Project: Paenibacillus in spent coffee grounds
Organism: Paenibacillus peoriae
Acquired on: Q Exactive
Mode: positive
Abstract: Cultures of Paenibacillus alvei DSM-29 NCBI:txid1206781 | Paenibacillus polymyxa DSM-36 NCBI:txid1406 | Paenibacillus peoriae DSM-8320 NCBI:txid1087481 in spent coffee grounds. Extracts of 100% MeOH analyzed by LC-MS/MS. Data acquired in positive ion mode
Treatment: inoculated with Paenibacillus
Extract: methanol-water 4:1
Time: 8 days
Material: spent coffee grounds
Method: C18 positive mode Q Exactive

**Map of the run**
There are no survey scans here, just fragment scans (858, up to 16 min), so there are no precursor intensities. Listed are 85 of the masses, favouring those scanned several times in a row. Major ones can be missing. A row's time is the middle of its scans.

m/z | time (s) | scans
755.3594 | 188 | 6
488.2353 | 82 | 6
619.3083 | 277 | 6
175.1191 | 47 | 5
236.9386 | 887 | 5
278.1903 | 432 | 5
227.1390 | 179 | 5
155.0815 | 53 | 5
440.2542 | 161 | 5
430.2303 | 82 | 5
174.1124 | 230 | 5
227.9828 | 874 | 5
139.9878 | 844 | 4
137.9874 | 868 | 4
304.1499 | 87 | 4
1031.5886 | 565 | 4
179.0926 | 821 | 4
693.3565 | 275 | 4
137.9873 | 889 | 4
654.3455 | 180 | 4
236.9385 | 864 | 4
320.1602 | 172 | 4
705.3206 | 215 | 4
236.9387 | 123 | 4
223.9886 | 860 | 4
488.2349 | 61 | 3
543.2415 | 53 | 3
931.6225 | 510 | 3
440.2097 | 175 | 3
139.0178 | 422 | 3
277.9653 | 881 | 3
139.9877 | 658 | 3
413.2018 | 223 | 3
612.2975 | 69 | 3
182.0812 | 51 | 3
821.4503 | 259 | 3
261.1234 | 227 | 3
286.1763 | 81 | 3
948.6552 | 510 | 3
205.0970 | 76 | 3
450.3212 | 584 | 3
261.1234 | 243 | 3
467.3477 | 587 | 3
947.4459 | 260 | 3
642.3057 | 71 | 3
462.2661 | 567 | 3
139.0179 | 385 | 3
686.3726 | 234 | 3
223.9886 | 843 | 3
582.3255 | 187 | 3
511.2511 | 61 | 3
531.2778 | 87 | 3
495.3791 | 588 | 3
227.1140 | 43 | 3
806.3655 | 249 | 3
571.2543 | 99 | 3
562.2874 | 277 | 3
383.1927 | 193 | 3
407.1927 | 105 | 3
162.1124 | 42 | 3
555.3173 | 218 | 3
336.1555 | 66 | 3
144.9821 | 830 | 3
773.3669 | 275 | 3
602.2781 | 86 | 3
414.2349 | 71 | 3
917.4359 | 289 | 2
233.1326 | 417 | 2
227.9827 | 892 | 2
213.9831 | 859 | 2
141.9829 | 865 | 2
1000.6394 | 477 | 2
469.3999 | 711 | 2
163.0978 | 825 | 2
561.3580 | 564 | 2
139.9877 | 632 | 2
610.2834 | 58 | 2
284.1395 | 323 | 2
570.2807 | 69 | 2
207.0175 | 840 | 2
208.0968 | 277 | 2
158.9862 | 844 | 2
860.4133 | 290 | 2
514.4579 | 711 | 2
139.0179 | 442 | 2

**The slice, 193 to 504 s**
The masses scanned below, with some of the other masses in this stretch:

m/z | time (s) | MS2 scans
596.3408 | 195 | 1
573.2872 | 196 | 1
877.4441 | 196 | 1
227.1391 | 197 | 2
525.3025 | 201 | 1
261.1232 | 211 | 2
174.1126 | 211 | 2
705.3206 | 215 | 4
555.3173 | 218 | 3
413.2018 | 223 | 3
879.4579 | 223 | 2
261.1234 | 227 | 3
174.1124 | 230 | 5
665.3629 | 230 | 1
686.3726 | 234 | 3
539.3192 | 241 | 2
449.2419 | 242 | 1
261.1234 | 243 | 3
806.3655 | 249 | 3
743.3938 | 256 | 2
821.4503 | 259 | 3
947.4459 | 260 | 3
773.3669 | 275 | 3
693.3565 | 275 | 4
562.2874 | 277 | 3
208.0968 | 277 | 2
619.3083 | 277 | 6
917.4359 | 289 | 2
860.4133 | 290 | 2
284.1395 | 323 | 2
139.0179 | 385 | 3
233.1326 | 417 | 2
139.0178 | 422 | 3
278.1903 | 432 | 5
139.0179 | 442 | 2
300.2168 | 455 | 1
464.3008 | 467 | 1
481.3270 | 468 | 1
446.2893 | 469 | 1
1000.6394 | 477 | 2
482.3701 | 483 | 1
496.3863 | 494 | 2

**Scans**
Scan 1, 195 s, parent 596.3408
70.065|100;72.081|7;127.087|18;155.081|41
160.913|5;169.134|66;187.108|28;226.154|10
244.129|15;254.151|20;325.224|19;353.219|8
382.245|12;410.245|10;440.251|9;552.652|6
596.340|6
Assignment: C27H46N7O8+; most likely C27H45N7O8 as [M+H]+. No structure assigned. Estimated probability 0.85. Likely class: Polypeptides.
Structure candidates for C27H45N7O8 [M+H]+, most likely first: CC(C)CC(NC(=O)C1CCCN1C(=O)CN)C(=O)NCC(=O)N1CCCC1C(=O)NC(C(=O)NCC(=O)O)C(C)C (in silico) (0.10); other (0.90)
Fragment ions: 596.340 = precursor; 440.251 = C20H34N5O6+; 410.245 = C24H32N3O3+; 353.219 = C17H29N4O4+; 325.224 = C16H29N4O3+; 254.151 = C12H20N3O3+; 244.129 = C10H18N3O4+; 226.154 = C11H20N3O2+; 187.108 = C8H15N2O3+; 169.134 = C9H17N2O+; 155.081 = C7H11N2O2+; 127.087 = C6H11N2O+; 72.081 = C4H10N+; 70.065 = C4H8N+

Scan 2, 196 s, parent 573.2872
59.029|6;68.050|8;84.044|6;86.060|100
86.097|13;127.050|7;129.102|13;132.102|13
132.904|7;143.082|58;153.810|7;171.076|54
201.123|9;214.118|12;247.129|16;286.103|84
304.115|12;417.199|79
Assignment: C24H41N6O10+; most likely C24H40N6O10 as [M+H]+. No structure assigned. Estimated probability 0.74.
Fragment ions: 417.199 = C17H29N4O8+; 304.115 = C11H18N3O7+; 286.103 = C11H16N3O6+; 247.129 = C10H19N2O5+; 214.118 = C9H16N3O3+; 201.123 = C9H17N2O3+; 171.076 = C7H11N2O3+; 143.082 = C6H11N2O2+; 132.102 = C6H14NO2+; 129.102 = C6H13N2O+; 127.050 = C5H7N2O2+; 86.097 = C5H12N+; 86.060 = C4H8NO+; 84.044 = C4H6NO+; 68.050 = C4H6N+

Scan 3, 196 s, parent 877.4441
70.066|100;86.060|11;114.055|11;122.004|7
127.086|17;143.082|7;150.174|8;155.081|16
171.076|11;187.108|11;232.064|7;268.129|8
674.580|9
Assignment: Fragments with one fitting formula: 171.076 C7H11N2O3+, 143.082 C6H11N2O2+, 86.060 C4H8NO+, 70.066 C4H8N+. Commonly read as 70.066 (proline immonium), though other structures fit. No confident formula. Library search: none.

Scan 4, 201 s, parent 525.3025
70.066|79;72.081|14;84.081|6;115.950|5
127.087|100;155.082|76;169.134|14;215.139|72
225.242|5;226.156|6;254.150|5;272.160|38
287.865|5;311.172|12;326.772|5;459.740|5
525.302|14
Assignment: Best ion formula, uncertain: C24H41N6O7+. Estimated probability 0.72.
Fragment ions: 525.302 = precursor; 311.172 = C14H23N4O4+; 272.160 = C12H22N3O4+; 254.150 = C12H20N3O3+; 226.156 = C11H20N3O2+; 215.139 = C10H19N2O3+; 169.134 = C9H17N2O+; 155.082 = C7H11N2O2+; 127.087 = C6H11N2O+; 84.081 = C5H10N+; 72.081 = C4H10N+; 70.066 = C4H8N+

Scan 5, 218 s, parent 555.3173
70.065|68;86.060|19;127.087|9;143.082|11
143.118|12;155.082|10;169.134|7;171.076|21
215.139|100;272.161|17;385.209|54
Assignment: Fragments with one fitting formula: 171.076 C7H11N2O3+, 169.134 C9H17N2O+, 155.082 C7H11N2O2+, 143.118 C7H15N2O+, 143.082 C6H11N2O2+, 127.087 C6H11N2O+, 86.060 C4H8NO+, 70.065 C4H8N+. Commonly read as 70.065 (proline immonium), though other structures fit. Tentative formulas, best first: C30H43N4O6+, score 0.25. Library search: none.

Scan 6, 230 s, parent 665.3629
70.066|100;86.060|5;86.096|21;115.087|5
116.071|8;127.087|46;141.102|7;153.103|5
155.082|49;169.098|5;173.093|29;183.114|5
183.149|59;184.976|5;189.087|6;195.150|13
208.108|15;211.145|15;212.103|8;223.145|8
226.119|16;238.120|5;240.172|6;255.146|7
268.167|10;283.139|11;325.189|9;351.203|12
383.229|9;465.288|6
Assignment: Fragments with one fitting formula: 173.093 C7H13N2O3+, 155.082 C7H11N2O2+, 153.103 C8H13N2O+, 127.087 C6H11N2O+, 116.071 C5H10NO2+, 86.096 C5H12N+, 70.066 C4H8N+. Commonly read as 86.096 (leucine or isoleucine immonium), 70.066 (proline immonium), though other structures fit. No confident formula. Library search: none.

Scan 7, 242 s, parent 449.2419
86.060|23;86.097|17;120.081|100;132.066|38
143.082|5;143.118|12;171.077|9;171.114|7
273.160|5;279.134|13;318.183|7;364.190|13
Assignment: Fragments with one fitting formula: 143.118 C7H15N2O+, 143.082 C6H11N2O2+, 132.066 C5H10NO3+, 120.081 C8H10N+, 86.097 C5H12N+, 86.060 C4H8NO+. Commonly read as 120.081 (phenylalanine immonium), 86.097 (leucine or isoleucine immonium), though other structures fit. No confident formula. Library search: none.

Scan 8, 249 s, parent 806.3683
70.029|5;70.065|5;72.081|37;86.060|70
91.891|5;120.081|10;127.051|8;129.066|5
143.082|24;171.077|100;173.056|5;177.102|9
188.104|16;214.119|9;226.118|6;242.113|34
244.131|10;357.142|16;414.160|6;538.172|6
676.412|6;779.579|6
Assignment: Fragments with one fitting formula: 173.056 C6H9N2O4+, 171.077 C7H11N2O3+, 143.082 C6H11N2O2+, 129.066 C5H9N2O2+, 127.051 C5H7N2O2+, 120.081 C8H10N+, 86.060 C4H8NO+, 72.081 C4H10N+, 70.065 C4H8N+, 70.029 C3H4NO+. No confident formula. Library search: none.

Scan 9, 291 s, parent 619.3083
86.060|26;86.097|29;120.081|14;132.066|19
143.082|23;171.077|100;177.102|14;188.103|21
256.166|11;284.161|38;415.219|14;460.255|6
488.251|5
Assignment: C29H43N6O9+; most likely C29H42N6O9 as [M+H]+. No structure assigned. Estimated probability 1.00. Likely class: Carboxylic acids and derivatives.
Structure candidates for C29H42N6O9 [M+H]+, most likely first: CC(C)CC(NC(=O)CNC(=O)C1CC(O)CN1C(=O)C(Cc1ccccc1)NC(=O)CN)C(=O)N1CC(O)CC1C(=O)O (in silico) (0.12); CCC(C)C(NC(=O)CNC(=O)C1CC(O)CN1C(=O)C(Cc1ccccc1)NC(=O)CN)C(=O)N1CC(O)CC1C(=O)O (in silico) (0.03); other (0.85)
Fragment ions: 488.251 = C24H34N5O6+; 415.219 = C18H31N4O7+; 284.161 = C13H22N3O4+; 256.166 = C12H22N3O3+; 188.103 = C7H14N3O3+; 177.102 = C10H13N2O+; 171.077 = C7H11N2O3+; 143.082 = C6H11N2O2+; 132.066 = C5H10NO3+; 120.081 = C8H10N+; 86.097 = C5H12N+; 86.060 = C4H8NO+

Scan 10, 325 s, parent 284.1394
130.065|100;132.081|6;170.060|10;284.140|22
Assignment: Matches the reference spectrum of cyclo(L-Trp-L-Pro). Formula C16H17N3O2, ion [M+H]+, structure O=C1NC(Cc2c[nH]c3ccccc23)C(=O)N2CCCC12. Belongs to Carboxylic acids and derivatives.
Fragment ions: 284.140 = precursor; 170.060 = C11H8NO+; 132.081 = C9H10N+ (*Cc1c[nH]c2ccccc12); 130.065 = C9H8N+ indolylmethyl (quinolinium)

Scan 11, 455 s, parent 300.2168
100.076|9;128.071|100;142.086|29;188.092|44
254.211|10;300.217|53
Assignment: C16H30NO4+; most likely C16H29NO4 as [M+H]+. No structure assigned. Estimated probability 0.99. Likely class: Carboxylic acids and derivatives.
Structure candidates for C16H29NO4 [M+H]+, most likely first: 4-(2-ethylhexoxy)-4-oxo-2-pyrrolidin-1-ylbutanoic acid, CCCCC(CC)COC(=O)CC(C(=O)O)N1CCCC1 (0.22); CCCCC(CC)COC(=O)CCN1CCCC1C(=O)O (in silico) (0.08); other (0.70)
Fragment ions: 300.217 = precursor; 254.211 = C15H28NO2+; 188.092 = C8H14NO4+; 142.086 = C7H12NO2+; 128.071 = C6H10NO2+; 100.076 = C5H10NO+

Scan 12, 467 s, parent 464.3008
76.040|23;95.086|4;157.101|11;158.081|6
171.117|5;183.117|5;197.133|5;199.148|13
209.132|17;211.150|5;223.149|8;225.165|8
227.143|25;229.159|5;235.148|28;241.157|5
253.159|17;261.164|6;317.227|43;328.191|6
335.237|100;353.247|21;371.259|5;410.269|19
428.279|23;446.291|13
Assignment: The ion is C26H42NO6+. Estimated probability 1.00. Likely class: Steroids and steroid derivatives.
Fragment ions: 446.291 = C26H40NO5+; 428.279 = C26H38NO4+; 410.269 = C26H36NO3+; 371.259 = C24H35O3+; 353.247 = C24H33O2+; 335.237 = C24H31O+; 317.227 = C24H29+; 253.159 = C18H21O+; 235.148 = C18H19+; 229.159 = C16H21O+; 227.143 = C16H19O+; 225.165 = C17H21+; 223.149 = C17H19+; 209.132 = C16H17+; 199.148 = C15H19+; 197.133 = C15H17+; 183.117 = C14H15+; 171.117 = C13H15+; 158.081 = C7H12NO3+; 157.101 = C12H13+; 95.086 = C7H11+; 76.040 = C2H6NO2+

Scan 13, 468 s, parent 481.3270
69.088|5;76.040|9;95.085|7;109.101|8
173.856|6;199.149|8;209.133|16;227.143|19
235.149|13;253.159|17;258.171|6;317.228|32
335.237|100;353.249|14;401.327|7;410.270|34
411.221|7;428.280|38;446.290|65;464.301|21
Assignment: C26H45N2O6+; most likely C26H41NO6 as [M+NH4]+. No structure assigned. Estimated probability 0.98. Likely class: Steroids and steroid derivatives.
Structure candidates for C26H41NO6 [M+NH4]+, most likely first: 7-oxo-glycodeoxycholate, CC(CCC(=O)NCC(=O)O)C1CCC2C3C(=O)CC4CC(O)CCC4(C)C3CC(O)C12C (0.54); other (0.46)
Fragment ions: 464.301 = C26H42NO6+; 446.290 = C26H40NO5+; 428.280 = C26H38NO4+; 410.270 = C26H36NO3+; 335.237 = C24H31O+; 317.228 = C24H29+; 258.171 = C13H24NO4+; 253.159 = C18H21O+; 235.149 = C18H19+; 227.143 = C16H19O+; 209.133 = C16H17+; 109.101 = C8H13+; 95.085 = C7H11+; 76.040 = C2H6NO2+

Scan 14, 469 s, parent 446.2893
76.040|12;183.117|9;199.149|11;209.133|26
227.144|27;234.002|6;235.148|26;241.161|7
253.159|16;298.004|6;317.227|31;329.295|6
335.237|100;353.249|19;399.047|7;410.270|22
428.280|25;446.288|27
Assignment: Comes out with scan 13, and the two masses fit one molecule, C26H41NO6, as [M+NH4]+ there and [M+H-H2O]+ here. The ion is then C26H40NO5+.
Fragment ions: 446.288 = precursor; 428.280 = C26H38NO4+; 410.270 = C26H36NO3+; 353.249 = C24H33O2+; 335.237 = C24H31O+; 317.227 = C24H29+; 253.159 = C18H21O+; 235.148 = C18H19+; 227.144 = C16H19O+; 209.133 = C16H17+; 199.149 = C15H19+; 183.117 = C14H15+; 76.040 = C2H6NO2+

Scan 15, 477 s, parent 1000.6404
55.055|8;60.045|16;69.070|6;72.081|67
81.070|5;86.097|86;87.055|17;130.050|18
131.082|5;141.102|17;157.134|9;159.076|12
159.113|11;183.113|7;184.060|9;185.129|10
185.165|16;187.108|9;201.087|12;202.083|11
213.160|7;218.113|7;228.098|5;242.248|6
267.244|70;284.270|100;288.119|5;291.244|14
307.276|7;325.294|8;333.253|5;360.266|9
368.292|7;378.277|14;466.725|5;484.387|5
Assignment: Fragments with one fitting formula: 159.113 C7H15N2O2+, 159.076 C6H11N2O3+, 157.134 C8H17N2O+, 141.102 C7H13N2O+, 131.082 C5H11N2O2+, 130.050 C5H8NO3+, 87.055 C3H7N2O+, 86.097 C5H12N+, 81.070 C6H9+, 72.081 C4H10N+, 69.070 C5H9+, 60.045 C2H6NO+, 55.055 C4H7+. Commonly read as 86.097 (leucine or isoleucine immonium), though other structures fit. No confident formula. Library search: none.

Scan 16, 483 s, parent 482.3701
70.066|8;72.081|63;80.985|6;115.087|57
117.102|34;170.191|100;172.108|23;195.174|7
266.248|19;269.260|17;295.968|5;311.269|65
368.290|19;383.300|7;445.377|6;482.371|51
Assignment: C25H48N5O4+; most likely C25H47N5O4 as [M+H]+. No structure assigned. Estimated probability 0.95. Likely class: Carboxylic acids and derivatives.
Structure candidates for C25H47N5O4 [M+H]+, most likely first: Rhodopeptin C1, CCC(C)CCCCCCC1CC(=O)NCC(=O)NC(CCCN)C(=O)NC(C(C)C)C(=O)N1 (0.11); other (0.89)
Fragment ions: 482.371 = precursor; 368.290 = C20H38N3O3+; 311.269 = C18H35N2O2+; 269.260 = C16H33N2O+; 266.248 = C17H32NO+; 195.174 = C13H23O+; 172.108 = C7H14N3O2+; 170.191 = C11H24N+; 117.102 = C5H13N2O+; 115.087 = C5H11N2O+; 72.081 = C4H10N+; 70.066 = C4H8N+

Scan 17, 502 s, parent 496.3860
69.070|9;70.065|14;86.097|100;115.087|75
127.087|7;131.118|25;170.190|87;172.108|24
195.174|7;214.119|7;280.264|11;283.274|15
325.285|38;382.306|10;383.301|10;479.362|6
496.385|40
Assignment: C26H50N5O4+; most likely C26H49N5O4 as [M+H]+. No structure assigned. Estimated probability 0.94. Likely class: Carboxylic acids and derivatives.
Structure candidates for C26H49N5O4 [M+H]+, most likely first: Rhodopeptin C2, CCC(C)CCCCCCC1CC(=O)NCC(=O)NC(CCCN)C(=O)NC(C(C)CC)C(=O)N1 (0.48); CCCCCCCCCCC1CC(=O)NCC(=O)NC(CCCN)C(=O)NC(C(C)CC)C(=O)N1 (in silico) (0.05); other (0.47)
Fragment ions: 496.385 = precursor; 383.301 = C20H39N4O3+; 382.306 = C21H40N3O3+; 325.285 = C19H37N2O2+; 280.264 = C18H34NO+; 214.119 = C9H16N3O3+; 195.174 = C13H23O+; 172.108 = C7H14N3O2+; 170.190 = C11H24N+; 131.118 = C6H15N2O+; 127.087 = C6H11N2O+; 115.087 = C5H11N2O+; 86.097 = C5H12N+; 70.065 = C4H8N+; 69.070 = C5H9+

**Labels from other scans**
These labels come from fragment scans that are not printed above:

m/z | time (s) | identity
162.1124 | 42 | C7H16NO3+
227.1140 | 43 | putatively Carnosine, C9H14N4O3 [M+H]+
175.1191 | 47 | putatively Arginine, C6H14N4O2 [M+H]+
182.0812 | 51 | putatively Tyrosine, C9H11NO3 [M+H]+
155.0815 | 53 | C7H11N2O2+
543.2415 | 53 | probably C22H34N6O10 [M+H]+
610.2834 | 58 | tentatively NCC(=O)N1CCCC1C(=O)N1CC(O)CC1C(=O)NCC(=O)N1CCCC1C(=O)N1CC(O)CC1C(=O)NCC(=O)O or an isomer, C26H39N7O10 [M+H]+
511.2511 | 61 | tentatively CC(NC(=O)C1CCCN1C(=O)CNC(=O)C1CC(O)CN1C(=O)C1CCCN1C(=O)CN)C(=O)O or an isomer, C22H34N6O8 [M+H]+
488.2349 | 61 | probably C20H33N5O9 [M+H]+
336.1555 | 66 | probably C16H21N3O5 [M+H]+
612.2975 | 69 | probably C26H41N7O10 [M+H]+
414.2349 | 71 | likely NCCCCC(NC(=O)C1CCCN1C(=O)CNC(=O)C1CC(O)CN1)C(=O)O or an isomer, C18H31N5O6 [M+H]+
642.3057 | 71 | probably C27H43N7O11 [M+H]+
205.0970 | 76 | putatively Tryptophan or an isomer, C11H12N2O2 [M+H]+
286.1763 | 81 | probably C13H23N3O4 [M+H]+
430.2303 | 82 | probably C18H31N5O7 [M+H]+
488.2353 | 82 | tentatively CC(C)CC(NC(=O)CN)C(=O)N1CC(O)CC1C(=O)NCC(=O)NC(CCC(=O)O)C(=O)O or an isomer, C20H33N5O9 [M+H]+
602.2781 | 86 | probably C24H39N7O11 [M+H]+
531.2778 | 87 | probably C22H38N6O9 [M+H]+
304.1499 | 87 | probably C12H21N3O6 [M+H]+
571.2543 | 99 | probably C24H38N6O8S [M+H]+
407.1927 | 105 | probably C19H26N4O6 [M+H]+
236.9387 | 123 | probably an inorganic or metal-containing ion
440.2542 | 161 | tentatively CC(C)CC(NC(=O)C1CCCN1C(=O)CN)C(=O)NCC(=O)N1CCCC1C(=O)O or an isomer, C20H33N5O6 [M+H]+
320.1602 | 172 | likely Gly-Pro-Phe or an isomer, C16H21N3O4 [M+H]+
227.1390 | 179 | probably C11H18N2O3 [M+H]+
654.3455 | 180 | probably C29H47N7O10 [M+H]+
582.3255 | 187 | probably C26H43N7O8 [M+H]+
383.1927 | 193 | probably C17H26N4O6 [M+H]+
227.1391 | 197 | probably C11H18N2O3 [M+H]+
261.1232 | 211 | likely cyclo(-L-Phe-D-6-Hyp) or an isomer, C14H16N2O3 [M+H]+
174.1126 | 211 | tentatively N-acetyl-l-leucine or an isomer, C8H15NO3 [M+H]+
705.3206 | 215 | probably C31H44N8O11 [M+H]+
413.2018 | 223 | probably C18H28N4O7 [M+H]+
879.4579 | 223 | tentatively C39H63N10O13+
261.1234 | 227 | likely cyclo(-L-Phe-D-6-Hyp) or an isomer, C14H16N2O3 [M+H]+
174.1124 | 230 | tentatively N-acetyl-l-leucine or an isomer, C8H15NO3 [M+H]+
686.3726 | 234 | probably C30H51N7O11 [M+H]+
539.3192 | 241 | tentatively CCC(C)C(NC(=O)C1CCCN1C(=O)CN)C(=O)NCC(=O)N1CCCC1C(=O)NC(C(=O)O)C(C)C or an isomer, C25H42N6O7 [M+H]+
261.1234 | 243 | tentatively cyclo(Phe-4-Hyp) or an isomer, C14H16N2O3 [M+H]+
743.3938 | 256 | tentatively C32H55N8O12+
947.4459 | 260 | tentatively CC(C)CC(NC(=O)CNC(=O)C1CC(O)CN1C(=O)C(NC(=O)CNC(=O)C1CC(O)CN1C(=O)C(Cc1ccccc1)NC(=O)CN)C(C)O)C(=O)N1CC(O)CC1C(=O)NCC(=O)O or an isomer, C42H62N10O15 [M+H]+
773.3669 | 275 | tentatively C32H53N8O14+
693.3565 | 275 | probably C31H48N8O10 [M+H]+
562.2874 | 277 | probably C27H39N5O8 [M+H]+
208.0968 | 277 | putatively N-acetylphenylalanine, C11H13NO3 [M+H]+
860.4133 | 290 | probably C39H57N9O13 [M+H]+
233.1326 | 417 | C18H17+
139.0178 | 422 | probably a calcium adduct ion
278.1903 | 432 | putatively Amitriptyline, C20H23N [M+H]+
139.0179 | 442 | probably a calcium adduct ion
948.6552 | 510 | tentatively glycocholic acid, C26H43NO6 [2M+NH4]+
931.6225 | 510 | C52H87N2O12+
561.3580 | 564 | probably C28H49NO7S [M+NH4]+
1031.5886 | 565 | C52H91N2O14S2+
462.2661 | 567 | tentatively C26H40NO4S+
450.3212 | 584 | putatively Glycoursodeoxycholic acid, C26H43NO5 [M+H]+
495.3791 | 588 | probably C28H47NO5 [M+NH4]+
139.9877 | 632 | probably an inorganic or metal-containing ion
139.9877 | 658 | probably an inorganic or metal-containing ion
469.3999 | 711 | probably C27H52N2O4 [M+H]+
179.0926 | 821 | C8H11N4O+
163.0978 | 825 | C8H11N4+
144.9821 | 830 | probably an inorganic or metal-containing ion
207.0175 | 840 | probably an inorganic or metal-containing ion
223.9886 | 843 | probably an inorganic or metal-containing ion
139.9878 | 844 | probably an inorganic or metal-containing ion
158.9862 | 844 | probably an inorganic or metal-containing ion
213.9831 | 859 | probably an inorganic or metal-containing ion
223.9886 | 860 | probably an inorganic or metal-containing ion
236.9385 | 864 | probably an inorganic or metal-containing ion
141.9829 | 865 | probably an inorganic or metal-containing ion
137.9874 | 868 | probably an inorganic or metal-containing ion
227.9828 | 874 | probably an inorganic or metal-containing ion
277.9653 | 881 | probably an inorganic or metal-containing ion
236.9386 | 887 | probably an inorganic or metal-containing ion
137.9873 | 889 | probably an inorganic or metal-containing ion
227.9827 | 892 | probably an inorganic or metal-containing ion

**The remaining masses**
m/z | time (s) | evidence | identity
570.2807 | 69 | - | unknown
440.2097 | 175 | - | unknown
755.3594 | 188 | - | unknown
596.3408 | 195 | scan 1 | probably C27H45N7O8 [M+H]+
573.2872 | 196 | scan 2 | probably C24H40N6O10 [M+H]+
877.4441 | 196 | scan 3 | unknown
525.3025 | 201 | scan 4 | tentatively C24H41N6O7+
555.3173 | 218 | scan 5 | unknown
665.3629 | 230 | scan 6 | unknown
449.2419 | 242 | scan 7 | unknown
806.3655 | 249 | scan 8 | unknown
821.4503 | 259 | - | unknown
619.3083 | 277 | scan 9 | probably C29H42N6O9 [M+H]+
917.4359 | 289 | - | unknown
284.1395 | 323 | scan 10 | putatively cyclo(L-Trp-L-Pro), C16H17N3O2 [M+H]+
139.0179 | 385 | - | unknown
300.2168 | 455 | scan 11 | probably C16H29NO4 [M+H]+
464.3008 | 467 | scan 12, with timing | probably [M+H]+ of the molecule that gives 481.3270 (C26H41NO6)
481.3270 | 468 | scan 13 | probably C26H41NO6 [M+NH4]+
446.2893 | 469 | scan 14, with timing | probably [M+H-H2O]+ of the molecule that gives 481.3270 (C26H41NO6)
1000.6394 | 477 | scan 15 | unknown
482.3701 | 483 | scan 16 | probably C25H47N5O4 [M+H]+
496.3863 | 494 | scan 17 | probably C26H49N5O4 [M+H]+
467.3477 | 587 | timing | probably [M+NH4]+ of the molecule that gives 450.3212 (putatively Glycoursodeoxycholic acid)
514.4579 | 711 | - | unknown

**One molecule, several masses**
- At 468 s, 3 masses probably come from one molecule, C26H41NO6: 481.3270 [M+NH4]+, 464.3008 [M+H]+ and 446.2893 [M+H-H2O]+.
- At 584 s, 2 masses probably come from one molecule, putatively Glycoursodeoxycholic acid (C26H43NO5): 450.3212 [M+H]+ and 467.3477 [M+NH4]+.